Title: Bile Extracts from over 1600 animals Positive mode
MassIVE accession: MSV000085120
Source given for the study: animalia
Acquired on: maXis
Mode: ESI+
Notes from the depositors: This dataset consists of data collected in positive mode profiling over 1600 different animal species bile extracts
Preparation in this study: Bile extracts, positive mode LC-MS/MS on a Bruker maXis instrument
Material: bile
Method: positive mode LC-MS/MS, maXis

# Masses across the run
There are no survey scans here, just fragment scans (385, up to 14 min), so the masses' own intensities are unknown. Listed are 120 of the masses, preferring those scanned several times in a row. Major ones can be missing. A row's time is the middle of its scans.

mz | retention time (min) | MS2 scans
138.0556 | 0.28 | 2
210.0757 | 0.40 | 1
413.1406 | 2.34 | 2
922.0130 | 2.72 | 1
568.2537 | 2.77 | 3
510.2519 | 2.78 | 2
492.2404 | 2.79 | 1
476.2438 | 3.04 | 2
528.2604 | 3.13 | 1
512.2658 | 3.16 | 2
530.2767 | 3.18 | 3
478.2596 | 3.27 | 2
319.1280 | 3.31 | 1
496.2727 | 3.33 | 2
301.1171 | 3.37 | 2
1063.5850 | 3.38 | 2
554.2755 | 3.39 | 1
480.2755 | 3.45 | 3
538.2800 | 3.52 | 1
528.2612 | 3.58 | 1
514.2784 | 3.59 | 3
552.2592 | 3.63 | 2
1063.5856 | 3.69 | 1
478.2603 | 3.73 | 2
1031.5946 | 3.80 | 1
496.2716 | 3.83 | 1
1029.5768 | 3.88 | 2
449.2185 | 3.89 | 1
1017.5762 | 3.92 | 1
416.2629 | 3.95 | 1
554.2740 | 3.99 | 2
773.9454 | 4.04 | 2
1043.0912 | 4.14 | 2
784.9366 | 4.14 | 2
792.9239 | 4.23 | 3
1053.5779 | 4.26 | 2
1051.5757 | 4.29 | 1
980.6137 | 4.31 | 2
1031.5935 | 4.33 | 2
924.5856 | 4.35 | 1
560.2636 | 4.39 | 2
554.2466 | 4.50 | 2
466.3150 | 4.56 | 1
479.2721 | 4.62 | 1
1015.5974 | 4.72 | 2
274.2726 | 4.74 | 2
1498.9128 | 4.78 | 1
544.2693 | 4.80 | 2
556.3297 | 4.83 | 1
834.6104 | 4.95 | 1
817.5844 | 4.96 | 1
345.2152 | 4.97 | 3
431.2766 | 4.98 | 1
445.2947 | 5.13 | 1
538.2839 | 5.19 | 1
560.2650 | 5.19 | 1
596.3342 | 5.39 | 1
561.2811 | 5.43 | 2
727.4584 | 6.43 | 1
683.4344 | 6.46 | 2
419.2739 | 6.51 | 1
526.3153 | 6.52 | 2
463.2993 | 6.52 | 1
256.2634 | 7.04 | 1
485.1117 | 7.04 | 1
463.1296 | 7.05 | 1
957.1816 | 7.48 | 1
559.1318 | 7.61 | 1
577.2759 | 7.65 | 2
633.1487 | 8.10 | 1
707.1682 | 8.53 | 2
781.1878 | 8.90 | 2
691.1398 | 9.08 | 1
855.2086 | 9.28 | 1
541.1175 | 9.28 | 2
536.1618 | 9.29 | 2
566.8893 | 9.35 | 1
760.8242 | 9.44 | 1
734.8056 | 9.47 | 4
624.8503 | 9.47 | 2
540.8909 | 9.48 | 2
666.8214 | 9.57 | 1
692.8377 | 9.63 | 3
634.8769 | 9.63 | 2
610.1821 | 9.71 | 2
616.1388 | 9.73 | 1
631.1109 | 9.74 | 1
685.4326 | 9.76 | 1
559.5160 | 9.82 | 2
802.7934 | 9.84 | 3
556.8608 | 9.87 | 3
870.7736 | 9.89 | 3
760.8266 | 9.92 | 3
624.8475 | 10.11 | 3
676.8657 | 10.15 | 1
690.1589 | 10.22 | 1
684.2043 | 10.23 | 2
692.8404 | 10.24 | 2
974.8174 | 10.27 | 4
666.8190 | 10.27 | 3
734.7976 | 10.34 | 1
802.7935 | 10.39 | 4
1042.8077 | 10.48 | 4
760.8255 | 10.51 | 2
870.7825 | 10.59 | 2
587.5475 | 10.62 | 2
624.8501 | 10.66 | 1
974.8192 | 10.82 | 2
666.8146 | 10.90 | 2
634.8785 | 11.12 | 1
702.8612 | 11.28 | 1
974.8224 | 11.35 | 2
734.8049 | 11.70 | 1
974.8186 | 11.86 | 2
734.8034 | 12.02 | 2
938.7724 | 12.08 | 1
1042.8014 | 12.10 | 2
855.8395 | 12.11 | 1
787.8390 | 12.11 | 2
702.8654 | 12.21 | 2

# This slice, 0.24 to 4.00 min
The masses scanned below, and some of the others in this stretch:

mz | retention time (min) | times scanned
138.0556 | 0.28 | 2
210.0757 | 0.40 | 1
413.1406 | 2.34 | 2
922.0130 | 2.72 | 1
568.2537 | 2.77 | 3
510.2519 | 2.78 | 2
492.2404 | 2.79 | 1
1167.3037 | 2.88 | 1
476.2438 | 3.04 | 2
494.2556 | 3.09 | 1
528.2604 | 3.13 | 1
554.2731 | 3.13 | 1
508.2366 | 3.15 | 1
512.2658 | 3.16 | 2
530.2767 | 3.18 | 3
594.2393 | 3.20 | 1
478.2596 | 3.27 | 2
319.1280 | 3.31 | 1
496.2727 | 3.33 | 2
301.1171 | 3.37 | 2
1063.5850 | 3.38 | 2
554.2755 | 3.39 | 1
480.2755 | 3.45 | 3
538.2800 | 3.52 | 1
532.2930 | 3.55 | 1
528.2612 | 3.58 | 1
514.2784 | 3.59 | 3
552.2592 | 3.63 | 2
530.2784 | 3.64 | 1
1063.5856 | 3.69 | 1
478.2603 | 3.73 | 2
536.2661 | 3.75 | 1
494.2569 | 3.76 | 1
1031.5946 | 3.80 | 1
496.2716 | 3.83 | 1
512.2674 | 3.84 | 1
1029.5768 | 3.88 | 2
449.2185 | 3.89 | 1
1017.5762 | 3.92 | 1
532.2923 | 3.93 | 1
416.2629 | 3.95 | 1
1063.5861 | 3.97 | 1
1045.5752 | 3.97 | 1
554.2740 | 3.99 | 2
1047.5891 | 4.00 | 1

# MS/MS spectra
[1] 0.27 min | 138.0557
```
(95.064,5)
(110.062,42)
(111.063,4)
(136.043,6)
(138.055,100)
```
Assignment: Ion formula probably C7H8NO2+. (p = 0.54).
Peak assignments: 110.062: C6H8NO+; 138.055: C7H8NO2+ (precursor)

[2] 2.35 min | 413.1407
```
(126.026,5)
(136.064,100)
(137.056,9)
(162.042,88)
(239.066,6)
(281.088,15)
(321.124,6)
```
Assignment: [M+H]+ of C15H20N6O8, probably N6-Threonylcarbamoyladenosine, CC(O)C(NC(=O)Nc1ncnc2c1ncn2C1OC(CO)C(O)C1O)C(=O)O. (p = 0.71). Class: Purine nucleosides.
Chance of each structure for C15H20N6O8 [M+H]+: N6-Threonylcarbamoyladenosine, CC(O)C(NC(=O)Nc1ncnc2c1ncn2C1OC(CO)C(O)C1O)C(=O)O: 0.71; not listed: 0.29
Peak assignments: 162.042: C6H4N5O+; 239.066: C10H11N2O5+; 281.088: C11H13N4O5+

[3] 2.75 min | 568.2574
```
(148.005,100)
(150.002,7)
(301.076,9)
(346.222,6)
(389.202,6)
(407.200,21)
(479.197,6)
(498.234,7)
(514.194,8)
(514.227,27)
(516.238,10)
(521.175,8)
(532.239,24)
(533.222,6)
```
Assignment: Mass differences fit 2 H2O to 532.239, 3 H2O to 514.227. Formula candidates: C28H42NO9S+, score 0.16. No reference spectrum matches.

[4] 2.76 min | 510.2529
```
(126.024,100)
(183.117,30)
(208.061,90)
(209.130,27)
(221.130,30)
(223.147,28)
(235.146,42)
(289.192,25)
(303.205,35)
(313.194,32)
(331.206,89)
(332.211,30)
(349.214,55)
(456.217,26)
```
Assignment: Ion formula probably C26H40NO7S+. A better scan would help confirm this. (p = 0.56).
Peak assignments: 126.024: C2H8NO3S+; 183.117: C14H15+; 208.061: C10H10NO4+; 223.147: C17H19+; 235.146: C18H19+; 313.194: C24H25+; 349.214: C24H29O2+

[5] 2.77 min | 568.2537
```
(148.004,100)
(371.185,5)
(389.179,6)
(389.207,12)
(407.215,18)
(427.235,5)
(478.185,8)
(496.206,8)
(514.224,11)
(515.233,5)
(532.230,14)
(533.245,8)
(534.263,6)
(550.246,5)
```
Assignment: Ion formula probably C26H43NNaO9S+. (p = 0.54).
Peak assignments: 534.263: C26H41NNaO9+; 550.246: C26H41NNaO8S+

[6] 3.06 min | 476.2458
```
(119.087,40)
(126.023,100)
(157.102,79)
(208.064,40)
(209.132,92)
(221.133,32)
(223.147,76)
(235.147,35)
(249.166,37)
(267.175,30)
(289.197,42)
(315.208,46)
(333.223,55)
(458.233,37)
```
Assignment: Ion formula probably C26H38NO5S+. (p = 0.81). Class: Steroids and steroid derivatives.
Peak assignments: 119.087: C9H11+; 126.023: C2H8NO3S+; 157.102: C12H13+; 208.064: C7H14NO4S+; 209.132: C16H17+; 221.133: C17H17+; 223.147: C17H19+; 235.147: C18H19+; 267.175: C19H23O+; 315.208: C24H27+; 458.233: C26H36NO4S+

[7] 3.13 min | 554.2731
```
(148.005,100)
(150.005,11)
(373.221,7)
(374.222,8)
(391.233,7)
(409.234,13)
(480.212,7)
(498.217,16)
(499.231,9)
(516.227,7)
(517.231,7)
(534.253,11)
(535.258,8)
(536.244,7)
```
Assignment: Likely formula C26H45NO8S ([M+Na]+, ion C26H45NNaO8S+). (p = 0.72). Class: Steroids and steroid derivatives. A better scan would help confirm this.
Peak assignments: 498.217: C22H37NNaO8S+; 499.231: C23H40NaO8S+

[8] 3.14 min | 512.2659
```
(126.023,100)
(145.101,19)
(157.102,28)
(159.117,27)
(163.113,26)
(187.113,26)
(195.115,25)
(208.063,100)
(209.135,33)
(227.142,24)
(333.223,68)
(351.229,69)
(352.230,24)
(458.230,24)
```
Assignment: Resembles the [M+H]+ spectrum of taurohyocholic acid (CC(CCC(=O)NCCS(=O)(=O)O)C1CCC2C3C(O)C(O)C4CC(O)CCC4(C)C3CCC12C, m/z 516.2990); the precursor differs by -H4. So [M+H]+ of C26H41NO7S. The scaffold is a hypothesis.
Peak assignments: 126.023: C2H8NO3S+; 157.102: C12H13+; 159.117: C12H15+; 187.113: C13H15O+; 195.115: C15H15+; 208.063: C7H14NO4S+; 227.142: C16H19O+; 351.229: C24H31O2+

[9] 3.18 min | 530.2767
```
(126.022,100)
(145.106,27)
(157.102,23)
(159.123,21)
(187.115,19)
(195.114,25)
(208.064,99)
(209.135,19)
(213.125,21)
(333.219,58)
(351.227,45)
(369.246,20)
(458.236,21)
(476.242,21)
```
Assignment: Likely formula C26H43NO8S ([M+H]+, ion C26H44NO8S+). (p = 0.90). Class: Steroids and steroid derivatives.
Chance of each structure for C26H43NO8S [M+H]+: CC(C=CC(=O)NCCS(=O)(=O)O)C1CCC2C3C(O)C(O)C4CC(O)CCC4(C)C3CC(O)C12C: 0.10; not listed: 0.90
Peak assignments: 126.022: C2H8NO3S+; 145.106: C8H17S+; 157.102: C12H13+; 187.115: C10H19OS+; 208.064: C7H14NO4S+; 209.135: C13H21S+; 333.219: C24H29O+; 458.236: C26H36NO4S+

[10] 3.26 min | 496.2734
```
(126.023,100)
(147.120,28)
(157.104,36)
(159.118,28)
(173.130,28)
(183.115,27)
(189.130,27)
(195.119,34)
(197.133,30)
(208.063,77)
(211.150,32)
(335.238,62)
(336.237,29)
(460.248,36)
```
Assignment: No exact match. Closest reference: taurohyocholic acid, CC(CCC(=O)NCCS(=O)(=O)O)C1CCC2C3C(O)C(O)C4CC(O)CCC4(C)C3CCC12C ([M+H-H2O]+ 498.2884), shifted by -2.0157 (-H2). That gives C26H42NO6S+. The formula is firmer than the structure.
Peak assignments: 126.023: C2H8NO3S+; 147.120: C8H19S+; 157.104: C9H17S+; 159.118: C12H15+; 183.115: C14H15+; 189.130: C10H21OS+; 197.133: C15H17+; 208.063: C7H14NO4S+; 460.248: C26H38NO4S+

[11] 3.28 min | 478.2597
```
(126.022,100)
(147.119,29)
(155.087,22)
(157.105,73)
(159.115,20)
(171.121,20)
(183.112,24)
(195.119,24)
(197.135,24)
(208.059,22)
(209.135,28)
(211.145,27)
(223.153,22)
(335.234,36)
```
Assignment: [M+H-2H2O]+ of C26H43NO7S; probably CC(CCC(=O)NCCS(=O)(=O)O)C1CCC2C3C(O)CC4CC(=O)CCC4(C)C3CC(O)C12C or a near isomer. (p = 0.71). Class: Steroids and steroid derivatives.
Peak assignments: 126.022: C2H8NO3S+; 147.119: C8H19S+; 155.087: C12H11+; 157.105: C9H17S+; 171.121: C10H19S+; 197.135: C12H21S+; 208.059: C10H10NO4+; 335.234: C24H31O+

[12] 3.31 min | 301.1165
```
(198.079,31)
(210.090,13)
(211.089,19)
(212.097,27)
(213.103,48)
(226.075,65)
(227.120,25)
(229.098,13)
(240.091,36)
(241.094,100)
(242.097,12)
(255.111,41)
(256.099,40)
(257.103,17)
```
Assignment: Composition C16H17N2O4+; not identified further. (p = 1.00).
Chance of each structure for C16H16N2O4 [M+H]+: C=CC1=C(C)C(=CC2=NC(=O)C(CCC(=O)O)=C2C)NC1=O: 0.14; CCc1cc(=O)n(C)c2c1C(=O)C1=C(NC(O)C=C1C)C2=O: 0.04; not listed: 0.82
Peak assignments: 210.090: C14H12NO+; 211.089: C13H11N2O+; 213.103: C13H13N2O+; 227.120: C14H15N2O+; 229.098: C13H13N2O2+; 255.111: C15H15N2O2+; 256.099: C15H14NO3+

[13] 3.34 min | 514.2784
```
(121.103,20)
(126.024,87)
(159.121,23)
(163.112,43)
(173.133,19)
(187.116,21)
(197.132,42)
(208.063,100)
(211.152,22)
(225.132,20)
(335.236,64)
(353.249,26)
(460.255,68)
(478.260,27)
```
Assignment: Likely formula C26H43NO7S ([M+H]+, ion C26H44NO7S+). (p = 0.90). Class: Steroids and steroid derivatives.
Chance of each structure for C26H43NO7S [M+H]+: CC(CCC(=O)NCCS(=O)(=O)O)C1CCC2C3C(=O)C(O)C4CC(O)CCC4(C)C3CCC12C (in silico): 0.07; CC(CCC(=O)NCCS(=O)(=O)O)C1CCC2C3C(O)C=C4CC(O)CCC4(C)C3CC(O)C12C (in silico): 0.03; CC(CCC(=O)NCCS(=O)(=O)O)C1CCC2C3C(O)CC4CC(=O)CCC4(C)C3C(O)CC12C (in silico): 0.03; not listed: 0.87
Peak assignments: 121.103: C9H13+; 159.121: C9H19S+; 163.112: C11H15O+; 173.133: C13H17+; 187.116: C10H19OS+; 197.132: C15H17+; 208.063: C7H14NO4S+; 211.152: C13H23S+; 335.236: C24H31O+; 460.255: C26H38NO4S+; 478.260: C26H40NO5S+

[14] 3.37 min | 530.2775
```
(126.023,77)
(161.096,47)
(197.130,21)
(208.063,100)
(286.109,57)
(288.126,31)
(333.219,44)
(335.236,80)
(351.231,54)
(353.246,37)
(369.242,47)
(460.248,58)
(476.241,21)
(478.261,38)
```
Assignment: Likely formula C26H43NO8S ([M+H]+, ion C26H44NO8S+). (p = 0.74). Class: Steroids and steroid derivatives.
Peak assignments: 126.023: C2H8NO3S+; 161.096: C11H13O+; 208.063: C7H14NO4S+; 333.219: C24H29O+; 335.236: C24H31O+; 351.231: C24H31O2+; 353.246: C24H33O2+; 369.242: C24H33O3+

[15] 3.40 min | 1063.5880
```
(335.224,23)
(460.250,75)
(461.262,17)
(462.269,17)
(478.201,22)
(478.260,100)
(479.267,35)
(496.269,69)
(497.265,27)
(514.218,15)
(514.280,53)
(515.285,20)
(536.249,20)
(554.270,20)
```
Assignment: Likely formula C26H45NO8S ([2M+H]+, ion C52H91N2O16S2+). Another ion of the same compound would help confirm this. (p = 0.87)

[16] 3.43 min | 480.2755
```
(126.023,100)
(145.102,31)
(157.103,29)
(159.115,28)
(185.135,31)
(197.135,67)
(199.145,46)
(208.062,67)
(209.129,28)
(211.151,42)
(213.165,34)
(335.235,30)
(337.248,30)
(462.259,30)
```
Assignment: Ion formula probably C26H42NO5S+. (p = 0.83).
Peak assignments: 126.023: C2H8NO3S+; 145.102: C11H13+; 157.103: C12H13+; 159.115: C12H15+; 185.135: C11H21S+; 197.135: C12H21S+; 335.235: C24H31O+

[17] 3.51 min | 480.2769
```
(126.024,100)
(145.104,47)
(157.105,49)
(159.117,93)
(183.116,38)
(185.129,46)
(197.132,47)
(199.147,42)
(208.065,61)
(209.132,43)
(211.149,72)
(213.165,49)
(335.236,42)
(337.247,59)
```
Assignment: Composition C26H42NO5S+; not identified further. (p = 0.95). Class: Steroids and steroid derivatives.
Peak assignments: 145.104: C8H17S+; 157.105: C9H17S+; 159.117: C12H15+; 183.116: C14H15+; 197.132: C15H17+; 199.147: C15H19+; 208.065: C7H14NO4S+; 209.132: C16H17+; 211.149: C16H19+; 213.165: C16H21+; 335.236: C24H31O+

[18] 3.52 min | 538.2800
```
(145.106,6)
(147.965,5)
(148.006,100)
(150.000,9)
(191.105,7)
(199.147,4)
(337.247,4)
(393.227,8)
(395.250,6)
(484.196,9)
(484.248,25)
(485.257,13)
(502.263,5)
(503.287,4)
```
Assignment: Level 3: C26H45NO7S | [M+Na]+ | Taurocholic acid or isomer | CC(CCC(=O)NCCS(=O)(=O)O)C1CCC2C3C(O)CC4CC(O)CCC4(C)C3CC(O)C12C. Belongs to Lipids and lipid-like molecules > Steroids and steroid derivatives.
Peak assignments: 148.006: C4H6NO3S+

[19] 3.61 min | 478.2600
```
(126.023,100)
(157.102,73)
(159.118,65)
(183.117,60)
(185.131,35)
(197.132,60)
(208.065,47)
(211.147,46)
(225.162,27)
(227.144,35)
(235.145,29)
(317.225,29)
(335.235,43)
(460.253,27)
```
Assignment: Composition C26H40NO5S+; not identified further. (p = 0.99). Class: Steroids and steroid derivatives.
Peak assignments: 126.023: C2H8NO3S+; 157.102: C12H13+; 159.118: C12H15+; 183.117: C14H15+; 185.131: C14H17+; 197.132: C15H17+; 208.065: C7H14NO4S+; 211.147: C16H19+; 225.162: C17H21+; 317.225: C24H29+; 335.235: C24H31O+; 460.253: C26H38NO4S+

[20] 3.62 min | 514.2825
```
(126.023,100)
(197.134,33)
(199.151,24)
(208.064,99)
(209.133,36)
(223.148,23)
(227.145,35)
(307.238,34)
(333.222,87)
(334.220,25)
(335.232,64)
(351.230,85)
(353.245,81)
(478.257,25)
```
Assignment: Ion formula probably C26H44NO7S+. (p = 0.54).
Peak assignments: 126.023: C2H8NO3S+; 197.134: C15H17+; 199.151: C12H23S+; 208.064: C7H14NO4S+; 209.133: C16H17+; 223.148: C17H19+; 334.220: C20H32NOS+; 351.230: C24H31O2+; 353.245: C24H33O2+

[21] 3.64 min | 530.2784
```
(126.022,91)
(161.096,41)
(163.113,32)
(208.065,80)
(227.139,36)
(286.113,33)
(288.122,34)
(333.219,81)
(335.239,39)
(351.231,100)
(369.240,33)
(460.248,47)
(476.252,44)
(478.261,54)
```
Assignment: Likely formula C26H43NO8S ([M+H]+, ion C26H44NO8S+). (p = 0.90). Class: Steroids and steroid derivatives.
Chance of each structure for C26H43NO8S [M+H]+: CC(C=CC(=O)NCCS(=O)(=O)O)C1CCC2C3C(O)C(O)C4CC(O)CCC4(C)C3CC(O)C12C: 0.10; not listed: 0.90
Peak assignments: 126.022: C2H8NO3S+; 161.096: C11H13O+; 163.113: C11H15O+; 208.065: C7H14NO4S+; 286.113: C13H20NO4S+; 288.122: C16H18NO4+; 333.219: C24H29O+; 351.231: C24H31O2+; 369.240: C24H33O3+

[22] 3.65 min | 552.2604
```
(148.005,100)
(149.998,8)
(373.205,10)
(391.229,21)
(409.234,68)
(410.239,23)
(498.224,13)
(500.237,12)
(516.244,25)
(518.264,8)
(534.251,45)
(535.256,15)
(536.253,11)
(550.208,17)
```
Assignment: Comes out with scan 21, and the two masses fit one molecule, C26H43NO8S, as [M+H]+ there and [M+Na]+ here. The ion is then C26H43NNaO8S+.
Peak assignments: 149.998: C5H5NNaOS+; 534.251: C26H41NNaO7S+

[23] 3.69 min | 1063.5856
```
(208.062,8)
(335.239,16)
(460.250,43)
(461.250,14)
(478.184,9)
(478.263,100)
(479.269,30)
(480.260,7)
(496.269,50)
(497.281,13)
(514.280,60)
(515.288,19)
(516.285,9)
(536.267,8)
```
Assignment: Composition C52H91N2O16S2+; not identified further. (p = 0.94) Class: Steroids and steroid derivatives.

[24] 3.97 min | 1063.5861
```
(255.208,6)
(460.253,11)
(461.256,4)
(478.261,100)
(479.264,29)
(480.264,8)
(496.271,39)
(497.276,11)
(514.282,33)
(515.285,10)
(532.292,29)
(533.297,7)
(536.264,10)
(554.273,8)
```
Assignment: Likely formula C26H45NO8S ([2M+H]+, ion C52H91N2O16S2+). Another ion of the same compound would help confirm this. (p = 0.75)

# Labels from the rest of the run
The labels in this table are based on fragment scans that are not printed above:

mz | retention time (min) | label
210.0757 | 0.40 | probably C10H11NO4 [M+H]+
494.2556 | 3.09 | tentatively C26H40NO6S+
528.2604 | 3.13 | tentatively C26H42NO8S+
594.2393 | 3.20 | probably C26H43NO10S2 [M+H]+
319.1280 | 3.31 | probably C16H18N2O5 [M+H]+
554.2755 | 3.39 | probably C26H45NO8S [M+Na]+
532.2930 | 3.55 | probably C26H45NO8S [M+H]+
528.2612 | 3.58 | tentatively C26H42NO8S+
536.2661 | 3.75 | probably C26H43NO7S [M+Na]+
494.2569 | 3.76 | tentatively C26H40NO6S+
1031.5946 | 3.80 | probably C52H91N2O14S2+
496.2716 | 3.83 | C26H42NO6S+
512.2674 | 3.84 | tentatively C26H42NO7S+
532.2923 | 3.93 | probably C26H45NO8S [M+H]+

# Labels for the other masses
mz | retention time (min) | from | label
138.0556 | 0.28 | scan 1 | tentatively C7H8NO2+
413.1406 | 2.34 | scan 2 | likely N6-Threonylcarbamoyladenosine, C15H20N6O8 [M+H]+
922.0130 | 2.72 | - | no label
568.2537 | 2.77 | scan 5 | tentatively C26H43NNaO9S+
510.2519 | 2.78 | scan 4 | tentatively C26H40NO7S+
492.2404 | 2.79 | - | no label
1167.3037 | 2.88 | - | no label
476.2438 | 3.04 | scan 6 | tentatively C26H38NO5S+
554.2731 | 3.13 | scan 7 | probably C26H45NO8S [M+Na]+
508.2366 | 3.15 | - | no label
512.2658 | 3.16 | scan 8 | probably C26H41NO7S [M+H]+
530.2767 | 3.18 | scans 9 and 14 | probably C26H43NO8S [M+H]+
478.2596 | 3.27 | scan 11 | likely CC(CCC(=O)NCCS(=O)(=O)O)C1CCC2C3C(O)CC4CC(=O)CCC4(C)C3CC(O)C12C or an isomer, C26H43NO7S [M+H-2H2O]+
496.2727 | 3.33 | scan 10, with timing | probably [M+H-H2O]+ of the molecule that gives 478.2596 (C26H43NO7S)
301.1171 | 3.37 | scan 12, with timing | probably [M+H-H2O]+ of the molecule that gives 319.1280 (C16H18N2O5)
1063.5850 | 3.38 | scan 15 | probably C26H45NO8S [2M+H]+
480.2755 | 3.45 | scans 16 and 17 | tentatively C26H42NO5S+
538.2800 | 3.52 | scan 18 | tentatively Taurocholic acid or an isomer, C26H45NO7S [M+Na]+
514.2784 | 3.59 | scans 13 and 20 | probably C26H43NO7S [M+H]+
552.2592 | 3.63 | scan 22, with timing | probably [M+Na]+ of the molecule that gives 530.2784 (C26H43NO8S)
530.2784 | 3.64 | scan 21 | probably C26H43NO8S [M+H]+
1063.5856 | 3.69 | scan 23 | C52H91N2O16S2+
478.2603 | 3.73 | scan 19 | C26H40NO5S+
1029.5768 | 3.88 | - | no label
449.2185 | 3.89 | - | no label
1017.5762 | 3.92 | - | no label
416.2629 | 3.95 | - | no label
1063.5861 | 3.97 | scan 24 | probably C26H45NO8S [2M+H]+
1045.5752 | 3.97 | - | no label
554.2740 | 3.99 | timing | probably [M+Na]+ of the molecule that gives 532.2923 (C26H45NO8S)
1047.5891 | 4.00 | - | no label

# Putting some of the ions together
- At 3.27 min, 2 masses probably come from one molecule, likely CC(CCC(=O)NCCS(=O)(=O)O)C1CCC2C3C(O)CC4CC(=O)CCC4(C)C3CC(O)C12C or an isomer (C26H43NO7S): 478.2596 [M+H-2H2O]+ and 496.2727 [M+H-H2O]+.
- At 3.31 min, 2 masses probably come from one molecule, C16H18N2O5: 319.1280 [M+H]+ and 301.1171 [M+H-H2O]+.
- At 3.64 min, 2 masses probably come from one molecule, C26H43NO8S: 530.2784 [M+H]+ and 552.2592 [M+Na]+.
- At 3.93 min, 2 masses probably come from one molecule, C26H45NO8S: 532.2923 [M+H]+ and 554.2740 [M+Na]+.